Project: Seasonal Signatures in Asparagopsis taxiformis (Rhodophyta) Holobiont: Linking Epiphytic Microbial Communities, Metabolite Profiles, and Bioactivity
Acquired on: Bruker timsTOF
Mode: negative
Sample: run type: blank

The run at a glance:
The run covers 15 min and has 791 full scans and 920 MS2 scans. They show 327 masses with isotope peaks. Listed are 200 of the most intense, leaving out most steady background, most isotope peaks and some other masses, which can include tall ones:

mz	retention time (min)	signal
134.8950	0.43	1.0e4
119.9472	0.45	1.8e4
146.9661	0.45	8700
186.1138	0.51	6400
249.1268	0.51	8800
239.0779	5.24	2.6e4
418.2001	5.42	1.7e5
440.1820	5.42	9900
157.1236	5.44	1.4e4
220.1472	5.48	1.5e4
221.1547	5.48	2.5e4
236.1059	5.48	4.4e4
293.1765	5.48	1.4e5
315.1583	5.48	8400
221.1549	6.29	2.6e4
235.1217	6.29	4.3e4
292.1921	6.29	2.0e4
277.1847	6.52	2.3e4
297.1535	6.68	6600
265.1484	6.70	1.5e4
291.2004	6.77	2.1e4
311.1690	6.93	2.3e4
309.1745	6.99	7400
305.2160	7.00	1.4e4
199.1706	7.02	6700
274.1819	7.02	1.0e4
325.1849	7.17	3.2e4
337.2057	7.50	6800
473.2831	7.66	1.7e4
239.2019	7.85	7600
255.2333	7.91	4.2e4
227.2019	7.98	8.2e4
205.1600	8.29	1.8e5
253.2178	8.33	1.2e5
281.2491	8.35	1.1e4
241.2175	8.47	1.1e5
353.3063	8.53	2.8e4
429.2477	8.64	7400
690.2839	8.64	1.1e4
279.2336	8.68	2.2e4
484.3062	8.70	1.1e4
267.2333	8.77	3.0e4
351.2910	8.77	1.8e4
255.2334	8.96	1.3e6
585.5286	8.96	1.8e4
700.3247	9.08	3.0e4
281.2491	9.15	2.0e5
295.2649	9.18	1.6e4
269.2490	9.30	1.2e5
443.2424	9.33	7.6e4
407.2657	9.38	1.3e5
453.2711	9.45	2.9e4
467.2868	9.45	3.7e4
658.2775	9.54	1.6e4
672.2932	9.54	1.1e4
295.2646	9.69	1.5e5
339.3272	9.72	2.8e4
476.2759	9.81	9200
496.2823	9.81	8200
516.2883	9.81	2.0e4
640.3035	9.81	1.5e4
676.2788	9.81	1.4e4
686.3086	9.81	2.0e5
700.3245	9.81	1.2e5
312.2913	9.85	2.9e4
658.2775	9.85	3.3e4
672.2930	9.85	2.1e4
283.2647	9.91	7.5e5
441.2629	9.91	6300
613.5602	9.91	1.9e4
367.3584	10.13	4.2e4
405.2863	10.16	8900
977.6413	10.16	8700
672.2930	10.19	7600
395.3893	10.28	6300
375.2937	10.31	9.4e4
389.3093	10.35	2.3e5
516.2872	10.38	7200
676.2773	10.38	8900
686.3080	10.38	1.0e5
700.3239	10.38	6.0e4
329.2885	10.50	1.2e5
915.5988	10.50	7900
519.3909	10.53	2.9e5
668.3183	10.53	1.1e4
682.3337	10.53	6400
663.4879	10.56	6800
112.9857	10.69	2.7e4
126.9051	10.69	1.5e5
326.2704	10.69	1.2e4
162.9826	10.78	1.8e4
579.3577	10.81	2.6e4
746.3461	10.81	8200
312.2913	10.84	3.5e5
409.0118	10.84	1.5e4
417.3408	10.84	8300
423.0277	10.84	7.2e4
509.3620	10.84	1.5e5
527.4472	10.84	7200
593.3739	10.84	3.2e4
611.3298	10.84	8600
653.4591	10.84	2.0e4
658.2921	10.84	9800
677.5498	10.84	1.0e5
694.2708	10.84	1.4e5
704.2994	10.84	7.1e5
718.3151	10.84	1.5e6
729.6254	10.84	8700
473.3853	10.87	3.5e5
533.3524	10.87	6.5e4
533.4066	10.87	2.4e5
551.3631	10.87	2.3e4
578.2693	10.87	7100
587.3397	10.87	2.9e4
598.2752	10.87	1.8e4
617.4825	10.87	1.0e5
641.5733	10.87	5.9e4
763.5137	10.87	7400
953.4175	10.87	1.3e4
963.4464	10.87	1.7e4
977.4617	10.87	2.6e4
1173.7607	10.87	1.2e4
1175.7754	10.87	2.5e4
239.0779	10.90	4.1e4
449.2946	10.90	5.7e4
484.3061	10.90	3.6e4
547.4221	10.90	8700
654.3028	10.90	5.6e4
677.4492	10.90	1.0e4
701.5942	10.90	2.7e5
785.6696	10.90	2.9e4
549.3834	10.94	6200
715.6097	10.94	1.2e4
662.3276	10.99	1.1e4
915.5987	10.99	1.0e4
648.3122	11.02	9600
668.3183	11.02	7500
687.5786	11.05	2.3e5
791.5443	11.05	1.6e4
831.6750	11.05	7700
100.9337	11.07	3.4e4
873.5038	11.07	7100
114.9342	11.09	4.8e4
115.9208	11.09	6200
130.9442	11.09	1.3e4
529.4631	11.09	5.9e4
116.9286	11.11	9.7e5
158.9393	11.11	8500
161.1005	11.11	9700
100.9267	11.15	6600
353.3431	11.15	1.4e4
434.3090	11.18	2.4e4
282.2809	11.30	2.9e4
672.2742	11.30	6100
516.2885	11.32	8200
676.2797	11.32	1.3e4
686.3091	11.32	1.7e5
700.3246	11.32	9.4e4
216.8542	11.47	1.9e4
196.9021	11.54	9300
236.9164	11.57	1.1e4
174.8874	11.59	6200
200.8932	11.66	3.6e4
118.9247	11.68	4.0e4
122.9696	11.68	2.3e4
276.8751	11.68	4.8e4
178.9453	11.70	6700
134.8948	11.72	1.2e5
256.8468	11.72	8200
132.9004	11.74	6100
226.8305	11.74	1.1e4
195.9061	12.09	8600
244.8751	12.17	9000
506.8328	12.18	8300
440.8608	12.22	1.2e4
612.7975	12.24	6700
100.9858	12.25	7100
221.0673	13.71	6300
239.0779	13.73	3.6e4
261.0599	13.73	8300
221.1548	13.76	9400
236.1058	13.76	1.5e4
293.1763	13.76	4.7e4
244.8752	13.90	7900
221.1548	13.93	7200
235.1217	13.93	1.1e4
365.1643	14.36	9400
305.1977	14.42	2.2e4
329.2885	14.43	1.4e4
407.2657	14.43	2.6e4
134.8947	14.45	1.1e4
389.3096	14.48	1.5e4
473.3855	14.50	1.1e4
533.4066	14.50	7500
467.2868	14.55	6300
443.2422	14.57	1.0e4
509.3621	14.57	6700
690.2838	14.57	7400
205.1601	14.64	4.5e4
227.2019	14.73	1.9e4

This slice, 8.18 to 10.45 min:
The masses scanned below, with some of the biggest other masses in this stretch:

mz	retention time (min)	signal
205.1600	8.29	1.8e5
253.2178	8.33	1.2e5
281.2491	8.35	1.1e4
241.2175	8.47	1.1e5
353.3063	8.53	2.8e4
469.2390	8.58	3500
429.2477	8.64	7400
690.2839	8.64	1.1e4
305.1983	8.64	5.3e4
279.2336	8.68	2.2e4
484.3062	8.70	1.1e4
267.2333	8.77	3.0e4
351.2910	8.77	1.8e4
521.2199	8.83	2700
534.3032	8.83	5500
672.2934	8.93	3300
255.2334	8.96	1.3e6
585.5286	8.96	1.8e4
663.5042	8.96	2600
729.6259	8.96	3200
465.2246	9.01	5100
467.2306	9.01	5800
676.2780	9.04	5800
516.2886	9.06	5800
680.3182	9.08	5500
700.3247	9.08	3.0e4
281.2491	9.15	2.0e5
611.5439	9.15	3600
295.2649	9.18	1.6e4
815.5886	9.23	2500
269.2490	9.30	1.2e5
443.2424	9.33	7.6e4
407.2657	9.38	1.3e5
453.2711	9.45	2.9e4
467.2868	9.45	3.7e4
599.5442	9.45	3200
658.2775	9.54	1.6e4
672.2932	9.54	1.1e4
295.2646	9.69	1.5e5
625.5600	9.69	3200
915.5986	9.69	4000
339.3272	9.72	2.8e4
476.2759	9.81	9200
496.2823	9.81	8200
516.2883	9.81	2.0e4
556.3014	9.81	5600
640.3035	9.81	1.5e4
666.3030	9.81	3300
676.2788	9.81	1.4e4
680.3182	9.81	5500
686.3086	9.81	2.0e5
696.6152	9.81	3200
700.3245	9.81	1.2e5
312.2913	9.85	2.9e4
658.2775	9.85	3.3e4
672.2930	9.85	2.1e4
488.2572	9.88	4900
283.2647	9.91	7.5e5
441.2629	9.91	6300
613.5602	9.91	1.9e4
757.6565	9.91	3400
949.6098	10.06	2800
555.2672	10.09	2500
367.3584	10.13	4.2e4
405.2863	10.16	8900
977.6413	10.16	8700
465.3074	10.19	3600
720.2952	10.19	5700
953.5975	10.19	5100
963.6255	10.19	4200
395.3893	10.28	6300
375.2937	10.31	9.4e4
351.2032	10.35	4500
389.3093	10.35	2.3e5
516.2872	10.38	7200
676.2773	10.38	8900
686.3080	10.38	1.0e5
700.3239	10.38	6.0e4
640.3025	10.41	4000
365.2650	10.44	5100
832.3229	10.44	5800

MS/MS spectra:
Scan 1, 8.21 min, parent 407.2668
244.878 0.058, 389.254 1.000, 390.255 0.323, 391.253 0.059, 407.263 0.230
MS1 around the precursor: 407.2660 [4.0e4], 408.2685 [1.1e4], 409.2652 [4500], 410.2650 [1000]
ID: Tentative composition C20H39O8-. This scan alone may not settle the call. (p = 0.80).
Peak assignments: 389.254 = C20H37O7- loss of H2O; 407.263 = C20H39O8- precursor

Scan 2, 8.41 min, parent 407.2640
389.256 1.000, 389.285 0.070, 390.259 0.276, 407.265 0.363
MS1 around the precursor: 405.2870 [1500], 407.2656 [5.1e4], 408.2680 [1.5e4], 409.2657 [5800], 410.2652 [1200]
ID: Tentative composition C20H39O8-. This scan alone may not settle the call. (p = 0.80).
Peak assignments: 389.256 = C20H37O7- loss of H2O; 407.265 = C20H39O8- precursor

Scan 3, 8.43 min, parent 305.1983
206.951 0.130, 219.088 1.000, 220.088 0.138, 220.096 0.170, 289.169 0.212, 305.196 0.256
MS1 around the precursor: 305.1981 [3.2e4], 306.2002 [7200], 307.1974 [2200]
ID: Tentative composition C15H29O6-. This scan alone may not settle the call. (p = 0.79).
Peak assignments: 219.088 = C9H15O6- loss of C6H14; 305.196 = C15H29O6- precursor

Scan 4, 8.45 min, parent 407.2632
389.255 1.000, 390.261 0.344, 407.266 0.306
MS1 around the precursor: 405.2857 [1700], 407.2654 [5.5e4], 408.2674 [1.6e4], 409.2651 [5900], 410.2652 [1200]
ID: Tentative composition C24H39O3S-. This scan alone may not settle the call.

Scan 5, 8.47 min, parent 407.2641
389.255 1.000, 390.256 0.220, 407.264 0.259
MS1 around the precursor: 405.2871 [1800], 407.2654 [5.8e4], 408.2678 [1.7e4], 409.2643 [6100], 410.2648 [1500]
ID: Tentative composition C20H39O8-. This scan alone may not settle the call. (p = 0.80).
Peak assignments: 389.255 = C20H37O7- loss of H2O; 407.264 = C20H39O8- precursor

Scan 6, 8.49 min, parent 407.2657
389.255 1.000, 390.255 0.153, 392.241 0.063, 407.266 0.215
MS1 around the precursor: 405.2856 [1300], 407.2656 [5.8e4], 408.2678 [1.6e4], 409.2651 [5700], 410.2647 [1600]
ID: Tentative composition C20H39O8-. This scan alone may not settle the call. (p = 0.80).
Peak assignments: 389.255 = C20H37O7- loss of H2O; 407.266 = C20H39O8- precursor

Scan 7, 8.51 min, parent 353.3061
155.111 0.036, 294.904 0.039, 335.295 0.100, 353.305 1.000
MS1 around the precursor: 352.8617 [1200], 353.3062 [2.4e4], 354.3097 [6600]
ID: Tentative composition C22H41O3-. (p = 0.90).
Structure candidates for C22H42O3 [M-H]-, most likely first: 4-oxo-docosanoic acid, CCCCCCCCCCCCCCCCCCC(=O)CCC(=O)O, p=26%; 22-oxo-docosanoate, O=CCCCCCCCCCCCCCCCCCCCCC(=O)O, p=8%; 10-oxo-docosanoic acid, CCCCCCCCCCCCC(=O)CCCCCCCCC(=O)O, p=3%; other, p=63%
Peak assignments: 335.295 = C22H39O2- loss of H2O; 353.305 = C22H41O3- precursor

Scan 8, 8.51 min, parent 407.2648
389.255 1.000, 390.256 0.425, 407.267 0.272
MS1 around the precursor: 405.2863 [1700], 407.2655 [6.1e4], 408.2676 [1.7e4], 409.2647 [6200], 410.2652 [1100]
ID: Tentative composition C24H39O3S-. This scan alone may not settle the call.

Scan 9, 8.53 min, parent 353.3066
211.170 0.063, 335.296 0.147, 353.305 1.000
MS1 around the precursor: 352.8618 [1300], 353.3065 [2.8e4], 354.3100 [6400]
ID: Likely formula C22H42O3 ([M-H]-, ion C22H41O3-). (p = 0.80). Likely class: Fatty Acyls.
Structure candidates for C22H42O3 [M-H]-, most likely first: 12-(3-octyloxiran-2-yl)dodecanoic acid, CCCCCCCCC1OC1CCCCCCCCCCCC(=O)O, p=15%; 15-oxodocosanoic acid, CCCCCCCC(=O)CCCCCCCCCCCCCC(=O)O, p=5%; other, p=80%
Peak assignments: 211.170 = C13H23O2-; 335.296 = C22H39O2- loss of H2O; 353.305 = C22H41O3- precursor

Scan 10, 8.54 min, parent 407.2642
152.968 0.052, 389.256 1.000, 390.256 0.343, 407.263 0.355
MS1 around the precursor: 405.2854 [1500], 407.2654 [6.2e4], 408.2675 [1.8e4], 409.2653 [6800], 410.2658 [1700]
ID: Tentative composition C24H39O3S-. This scan alone may not settle the call.

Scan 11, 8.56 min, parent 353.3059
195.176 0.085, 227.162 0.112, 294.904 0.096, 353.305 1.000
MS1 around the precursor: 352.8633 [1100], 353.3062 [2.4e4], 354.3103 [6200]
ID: The ion is C22H41O3-. This scan alone may not settle the call.

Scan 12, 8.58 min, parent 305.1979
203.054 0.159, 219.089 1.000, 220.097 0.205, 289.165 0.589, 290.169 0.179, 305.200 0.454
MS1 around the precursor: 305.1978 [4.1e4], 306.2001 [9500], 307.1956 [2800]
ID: Tentative composition C15H29O6-. This scan alone may not settle the call.

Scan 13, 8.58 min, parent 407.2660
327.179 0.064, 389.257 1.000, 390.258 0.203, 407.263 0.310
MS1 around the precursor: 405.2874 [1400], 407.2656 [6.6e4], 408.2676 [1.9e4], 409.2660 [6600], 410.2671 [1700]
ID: Tentative composition C20H39O8-. This scan alone may not settle the call.

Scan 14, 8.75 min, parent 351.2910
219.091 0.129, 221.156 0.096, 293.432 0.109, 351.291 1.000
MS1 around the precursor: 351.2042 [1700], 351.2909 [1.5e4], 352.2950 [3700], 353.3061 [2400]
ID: The ion is C22H39O3-. This scan alone may not settle the call.

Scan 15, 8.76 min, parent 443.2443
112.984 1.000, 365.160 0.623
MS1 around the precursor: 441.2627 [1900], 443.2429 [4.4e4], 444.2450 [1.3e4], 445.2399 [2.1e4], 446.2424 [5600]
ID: This mass peaks at the same time as that of scan 1, and together they fit one molecule, C20H40O8, as [M-H]- there and [M+Cl]- here. Without that clue: The ion is C26H35O6-. This scan alone may not settle the call. Some main peaks are unassigned, so the spectrum may be mixed.

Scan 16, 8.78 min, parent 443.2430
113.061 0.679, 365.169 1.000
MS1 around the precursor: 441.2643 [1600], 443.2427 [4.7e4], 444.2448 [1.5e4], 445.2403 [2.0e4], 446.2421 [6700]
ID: This mass peaks at the same time as that of scan 1, and together they fit one molecule, C20H40O8, as [M-H]- there and [M+Cl]- here. Going by this scan only: The ion is C26H35O6-. This scan alone may not settle the call. Some main peaks are unassigned, so the spectrum may be mixed.

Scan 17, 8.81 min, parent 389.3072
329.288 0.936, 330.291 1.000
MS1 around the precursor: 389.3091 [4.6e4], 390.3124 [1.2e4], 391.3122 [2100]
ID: The ion is C25H41O3-. This scan alone may not settle the call.

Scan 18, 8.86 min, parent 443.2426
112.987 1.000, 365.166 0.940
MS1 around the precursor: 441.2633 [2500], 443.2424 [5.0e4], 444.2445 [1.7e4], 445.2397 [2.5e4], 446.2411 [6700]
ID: This mass peaks at the same time as that of scan 1, and together they fit one molecule, C20H40O8, as [M-H]- there and [M+Cl]- here. Without that clue: The ion is C26H35O6-. This scan alone may not settle the call.

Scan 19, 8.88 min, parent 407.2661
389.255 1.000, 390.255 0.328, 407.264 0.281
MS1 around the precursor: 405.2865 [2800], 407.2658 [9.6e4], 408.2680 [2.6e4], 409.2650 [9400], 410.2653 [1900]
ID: Tentative composition C20H39O8-. This scan alone may not settle the call. (p = 0.79).
Peak assignments: 389.255 = C20H37O7- loss of H2O; 407.264 = C20H39O8- precursor

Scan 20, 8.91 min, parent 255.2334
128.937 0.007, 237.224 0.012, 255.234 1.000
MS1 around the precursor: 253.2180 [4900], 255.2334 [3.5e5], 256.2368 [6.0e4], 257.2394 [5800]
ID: The ion is C16H31O2-. This scan alone may not settle the call.

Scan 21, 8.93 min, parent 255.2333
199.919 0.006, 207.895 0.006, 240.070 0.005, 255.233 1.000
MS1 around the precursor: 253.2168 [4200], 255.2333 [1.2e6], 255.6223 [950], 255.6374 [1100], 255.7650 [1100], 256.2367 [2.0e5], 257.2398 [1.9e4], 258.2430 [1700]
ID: The ion is C16H31O2-.

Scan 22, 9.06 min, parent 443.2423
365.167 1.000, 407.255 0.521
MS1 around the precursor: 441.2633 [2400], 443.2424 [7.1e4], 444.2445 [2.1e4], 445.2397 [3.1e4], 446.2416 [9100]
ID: This mass peaks at the same time as that of scan 1, and together they fit one molecule, C20H40O8, as [M-H]- there and [M+Cl]- here. Without that clue: The ion is C26H35O6-. This scan alone may not settle the call. Some main peaks are unassigned, so the spectrum may be mixed.

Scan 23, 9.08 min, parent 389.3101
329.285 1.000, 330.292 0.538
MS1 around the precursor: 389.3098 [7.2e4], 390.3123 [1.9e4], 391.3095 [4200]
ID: Tentative composition C22H45O3S-. This ion alone may not settle the call. Some main peaks are unassigned, so the spectrum may be mixed.

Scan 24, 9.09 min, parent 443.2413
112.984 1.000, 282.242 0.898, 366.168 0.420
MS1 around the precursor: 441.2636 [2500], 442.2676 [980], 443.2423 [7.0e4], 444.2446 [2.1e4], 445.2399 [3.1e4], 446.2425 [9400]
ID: This mass peaks at the same time as that of scan 1, and together they fit one molecule, C20H40O8, as [M-H]- there and [M+Cl]- here. The ion is then C20H40ClO8-.

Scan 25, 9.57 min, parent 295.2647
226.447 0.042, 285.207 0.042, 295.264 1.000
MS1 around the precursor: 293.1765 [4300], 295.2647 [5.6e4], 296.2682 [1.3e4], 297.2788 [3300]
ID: The ion is C19H35O2-. This scan alone may not settle the call.

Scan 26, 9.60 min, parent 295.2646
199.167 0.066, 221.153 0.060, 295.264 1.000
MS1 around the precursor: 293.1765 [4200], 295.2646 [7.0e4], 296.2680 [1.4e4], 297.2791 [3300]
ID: Tentative composition C19H35O2-. This scan alone may not settle the call.

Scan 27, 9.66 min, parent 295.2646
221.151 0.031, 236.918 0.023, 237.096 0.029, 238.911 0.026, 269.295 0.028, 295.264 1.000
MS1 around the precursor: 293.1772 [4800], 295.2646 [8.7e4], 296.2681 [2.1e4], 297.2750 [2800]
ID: The ion is C19H35O2-.

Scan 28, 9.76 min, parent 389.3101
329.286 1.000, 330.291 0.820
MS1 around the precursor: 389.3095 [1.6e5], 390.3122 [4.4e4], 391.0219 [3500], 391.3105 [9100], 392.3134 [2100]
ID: Tentative composition C22H45O3S-. This ion alone may not settle the call.

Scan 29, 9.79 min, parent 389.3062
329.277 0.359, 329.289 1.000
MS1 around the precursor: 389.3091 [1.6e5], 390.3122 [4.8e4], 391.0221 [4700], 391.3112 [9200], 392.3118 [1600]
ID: The ion is C25H41O3-. This scan alone may not settle the call. Some main peaks are unassigned, so the spectrum may be mixed.

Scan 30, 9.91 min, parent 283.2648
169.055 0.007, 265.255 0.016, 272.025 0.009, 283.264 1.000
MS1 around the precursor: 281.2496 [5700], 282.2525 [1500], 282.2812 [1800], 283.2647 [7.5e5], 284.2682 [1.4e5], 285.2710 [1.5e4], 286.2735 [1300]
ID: Likely formula C18H36O2 ([M-H]-, ion C18H35O2-). (p = 0.71). Likely class: Fatty Acyls.
Peak assignments: 265.255 = C18H33O- loss of H2O; 283.264 = C18H35O2- precursor

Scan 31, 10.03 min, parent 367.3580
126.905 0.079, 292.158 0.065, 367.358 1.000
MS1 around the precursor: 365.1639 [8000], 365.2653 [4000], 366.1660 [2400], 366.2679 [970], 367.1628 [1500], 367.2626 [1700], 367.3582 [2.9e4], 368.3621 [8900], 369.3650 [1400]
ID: The ion is C24H47O2-. This scan alone may not settle the call.

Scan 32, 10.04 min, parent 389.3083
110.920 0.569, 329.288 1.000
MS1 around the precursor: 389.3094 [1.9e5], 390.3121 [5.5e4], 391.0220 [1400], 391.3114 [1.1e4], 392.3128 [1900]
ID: The ion is C25H41O3-. This scan alone may not settle the call.

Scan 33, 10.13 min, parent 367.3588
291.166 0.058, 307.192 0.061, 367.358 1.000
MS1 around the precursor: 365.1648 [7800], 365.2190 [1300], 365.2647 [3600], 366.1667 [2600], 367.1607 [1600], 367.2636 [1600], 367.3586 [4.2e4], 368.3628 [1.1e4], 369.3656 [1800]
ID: Tentative composition C24H47O2-. This scan alone may not settle the call.

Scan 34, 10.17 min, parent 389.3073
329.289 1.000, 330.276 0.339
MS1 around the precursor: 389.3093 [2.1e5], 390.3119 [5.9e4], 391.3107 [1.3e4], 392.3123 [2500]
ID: The ion is C25H41O3-. This scan alone may not settle the call. Some main peaks are unassigned, so the spectrum may be mixed.

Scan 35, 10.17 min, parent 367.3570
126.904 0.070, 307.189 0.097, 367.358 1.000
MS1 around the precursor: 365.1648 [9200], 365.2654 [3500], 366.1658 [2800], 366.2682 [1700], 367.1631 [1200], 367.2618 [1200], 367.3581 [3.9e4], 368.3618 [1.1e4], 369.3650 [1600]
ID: The ion is C24H47O2-. This scan alone may not settle the call.

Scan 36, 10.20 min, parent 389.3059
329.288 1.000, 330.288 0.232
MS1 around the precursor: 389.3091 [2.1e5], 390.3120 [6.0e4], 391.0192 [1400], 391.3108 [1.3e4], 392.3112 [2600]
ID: The ion is C25H41O3-. This scan alone may not settle the call. Some main peaks are unassigned, so the spectrum may be mixed.

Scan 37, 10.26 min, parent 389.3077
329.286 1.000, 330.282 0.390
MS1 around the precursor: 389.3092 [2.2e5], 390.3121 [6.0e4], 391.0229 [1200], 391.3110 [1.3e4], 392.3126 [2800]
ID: The ion is C25H41O3-. This scan alone may not settle the call. (p = 0.96).
Structure candidates for C23H38O [M+CH3COO]-, most likely first: 3-heptadec-7-enylphenol, CCCCCCCCCC=CCCCCCCc1cccc(O)c1, p=16%; other, p=84%
Peak assignments: 329.286 = C23H37O- loss of C2H4O2

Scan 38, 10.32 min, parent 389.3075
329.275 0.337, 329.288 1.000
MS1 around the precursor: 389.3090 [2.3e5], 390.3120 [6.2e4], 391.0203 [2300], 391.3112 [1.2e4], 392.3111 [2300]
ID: The ion is C25H41O3-. This scan alone may not settle the call. Some main peaks are unassigned, so the spectrum may be mixed.

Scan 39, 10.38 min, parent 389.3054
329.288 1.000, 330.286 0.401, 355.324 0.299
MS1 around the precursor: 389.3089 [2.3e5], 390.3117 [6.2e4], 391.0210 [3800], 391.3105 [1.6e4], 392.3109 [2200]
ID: The ion is C25H41O3-. This scan alone may not settle the call. Some main peaks are unassigned, so the spectrum may be mixed.

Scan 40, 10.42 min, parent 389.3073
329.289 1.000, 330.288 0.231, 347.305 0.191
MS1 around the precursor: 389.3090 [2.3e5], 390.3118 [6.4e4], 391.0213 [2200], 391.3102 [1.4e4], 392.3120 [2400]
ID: The ion is C25H41O3-. This scan alone may not settle the call. Some main peaks are unassigned, so the spectrum may be mixed.

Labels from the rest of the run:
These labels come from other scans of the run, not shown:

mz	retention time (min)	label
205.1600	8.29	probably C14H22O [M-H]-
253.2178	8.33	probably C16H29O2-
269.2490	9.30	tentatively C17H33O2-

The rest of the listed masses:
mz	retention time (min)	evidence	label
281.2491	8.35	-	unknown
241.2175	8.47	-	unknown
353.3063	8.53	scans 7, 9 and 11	probably C22H42O3 [M-H]-
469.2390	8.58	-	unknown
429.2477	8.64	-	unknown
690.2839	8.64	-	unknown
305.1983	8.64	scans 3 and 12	tentatively C15H29O6-
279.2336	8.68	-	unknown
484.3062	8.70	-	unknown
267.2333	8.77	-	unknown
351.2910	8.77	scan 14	probably C22H39O3-
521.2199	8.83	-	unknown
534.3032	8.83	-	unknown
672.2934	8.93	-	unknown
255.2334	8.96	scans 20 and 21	probably C16H31O2-
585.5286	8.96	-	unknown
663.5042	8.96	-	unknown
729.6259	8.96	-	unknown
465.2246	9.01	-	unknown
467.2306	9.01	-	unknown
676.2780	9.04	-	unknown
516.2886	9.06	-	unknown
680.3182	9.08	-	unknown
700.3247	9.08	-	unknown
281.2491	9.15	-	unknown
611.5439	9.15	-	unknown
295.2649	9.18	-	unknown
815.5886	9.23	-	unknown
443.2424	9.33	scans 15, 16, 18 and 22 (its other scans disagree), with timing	probably C26H35O6- (the spectrum may be mixed), though it may just be [M+Cl]- of the molecule that gives 407.2657 (tentatively C20H40O8)
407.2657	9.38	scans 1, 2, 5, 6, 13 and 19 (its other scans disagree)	tentatively C20H39O8-, which with 453.2711 fits [M-H]- of C20H40O8
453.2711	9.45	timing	probably [M+HCOO]- of the molecule that gives 407.2657 (tentatively C20H40O8)
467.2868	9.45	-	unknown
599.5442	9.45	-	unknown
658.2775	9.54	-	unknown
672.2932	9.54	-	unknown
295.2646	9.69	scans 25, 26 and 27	probably C19H35O2-
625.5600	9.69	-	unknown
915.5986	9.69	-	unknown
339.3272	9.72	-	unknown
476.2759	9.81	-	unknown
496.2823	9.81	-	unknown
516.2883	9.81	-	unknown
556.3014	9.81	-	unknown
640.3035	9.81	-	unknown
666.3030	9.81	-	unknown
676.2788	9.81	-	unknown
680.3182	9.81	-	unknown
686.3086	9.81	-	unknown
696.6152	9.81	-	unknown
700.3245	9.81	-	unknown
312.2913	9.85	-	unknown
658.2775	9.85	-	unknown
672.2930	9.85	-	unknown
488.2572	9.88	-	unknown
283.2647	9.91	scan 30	probably C18H36O2 [M-H]-
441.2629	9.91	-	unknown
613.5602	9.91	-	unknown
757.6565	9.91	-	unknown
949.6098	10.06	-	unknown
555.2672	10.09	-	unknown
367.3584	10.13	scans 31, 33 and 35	probably C24H47O2-
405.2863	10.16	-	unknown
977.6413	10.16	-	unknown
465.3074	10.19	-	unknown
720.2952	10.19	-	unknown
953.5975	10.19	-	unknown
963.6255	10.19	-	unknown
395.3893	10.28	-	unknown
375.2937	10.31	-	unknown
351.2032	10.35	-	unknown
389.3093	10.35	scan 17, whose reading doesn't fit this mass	unknown
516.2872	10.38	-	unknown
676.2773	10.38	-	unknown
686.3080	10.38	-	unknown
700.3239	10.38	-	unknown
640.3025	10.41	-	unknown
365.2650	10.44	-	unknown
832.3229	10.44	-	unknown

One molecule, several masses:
- At 9.38 min, 2 masses probably come from one molecule, C20H40O8: 407.2657 [M-H]- and 453.2711 [M+HCOO]-.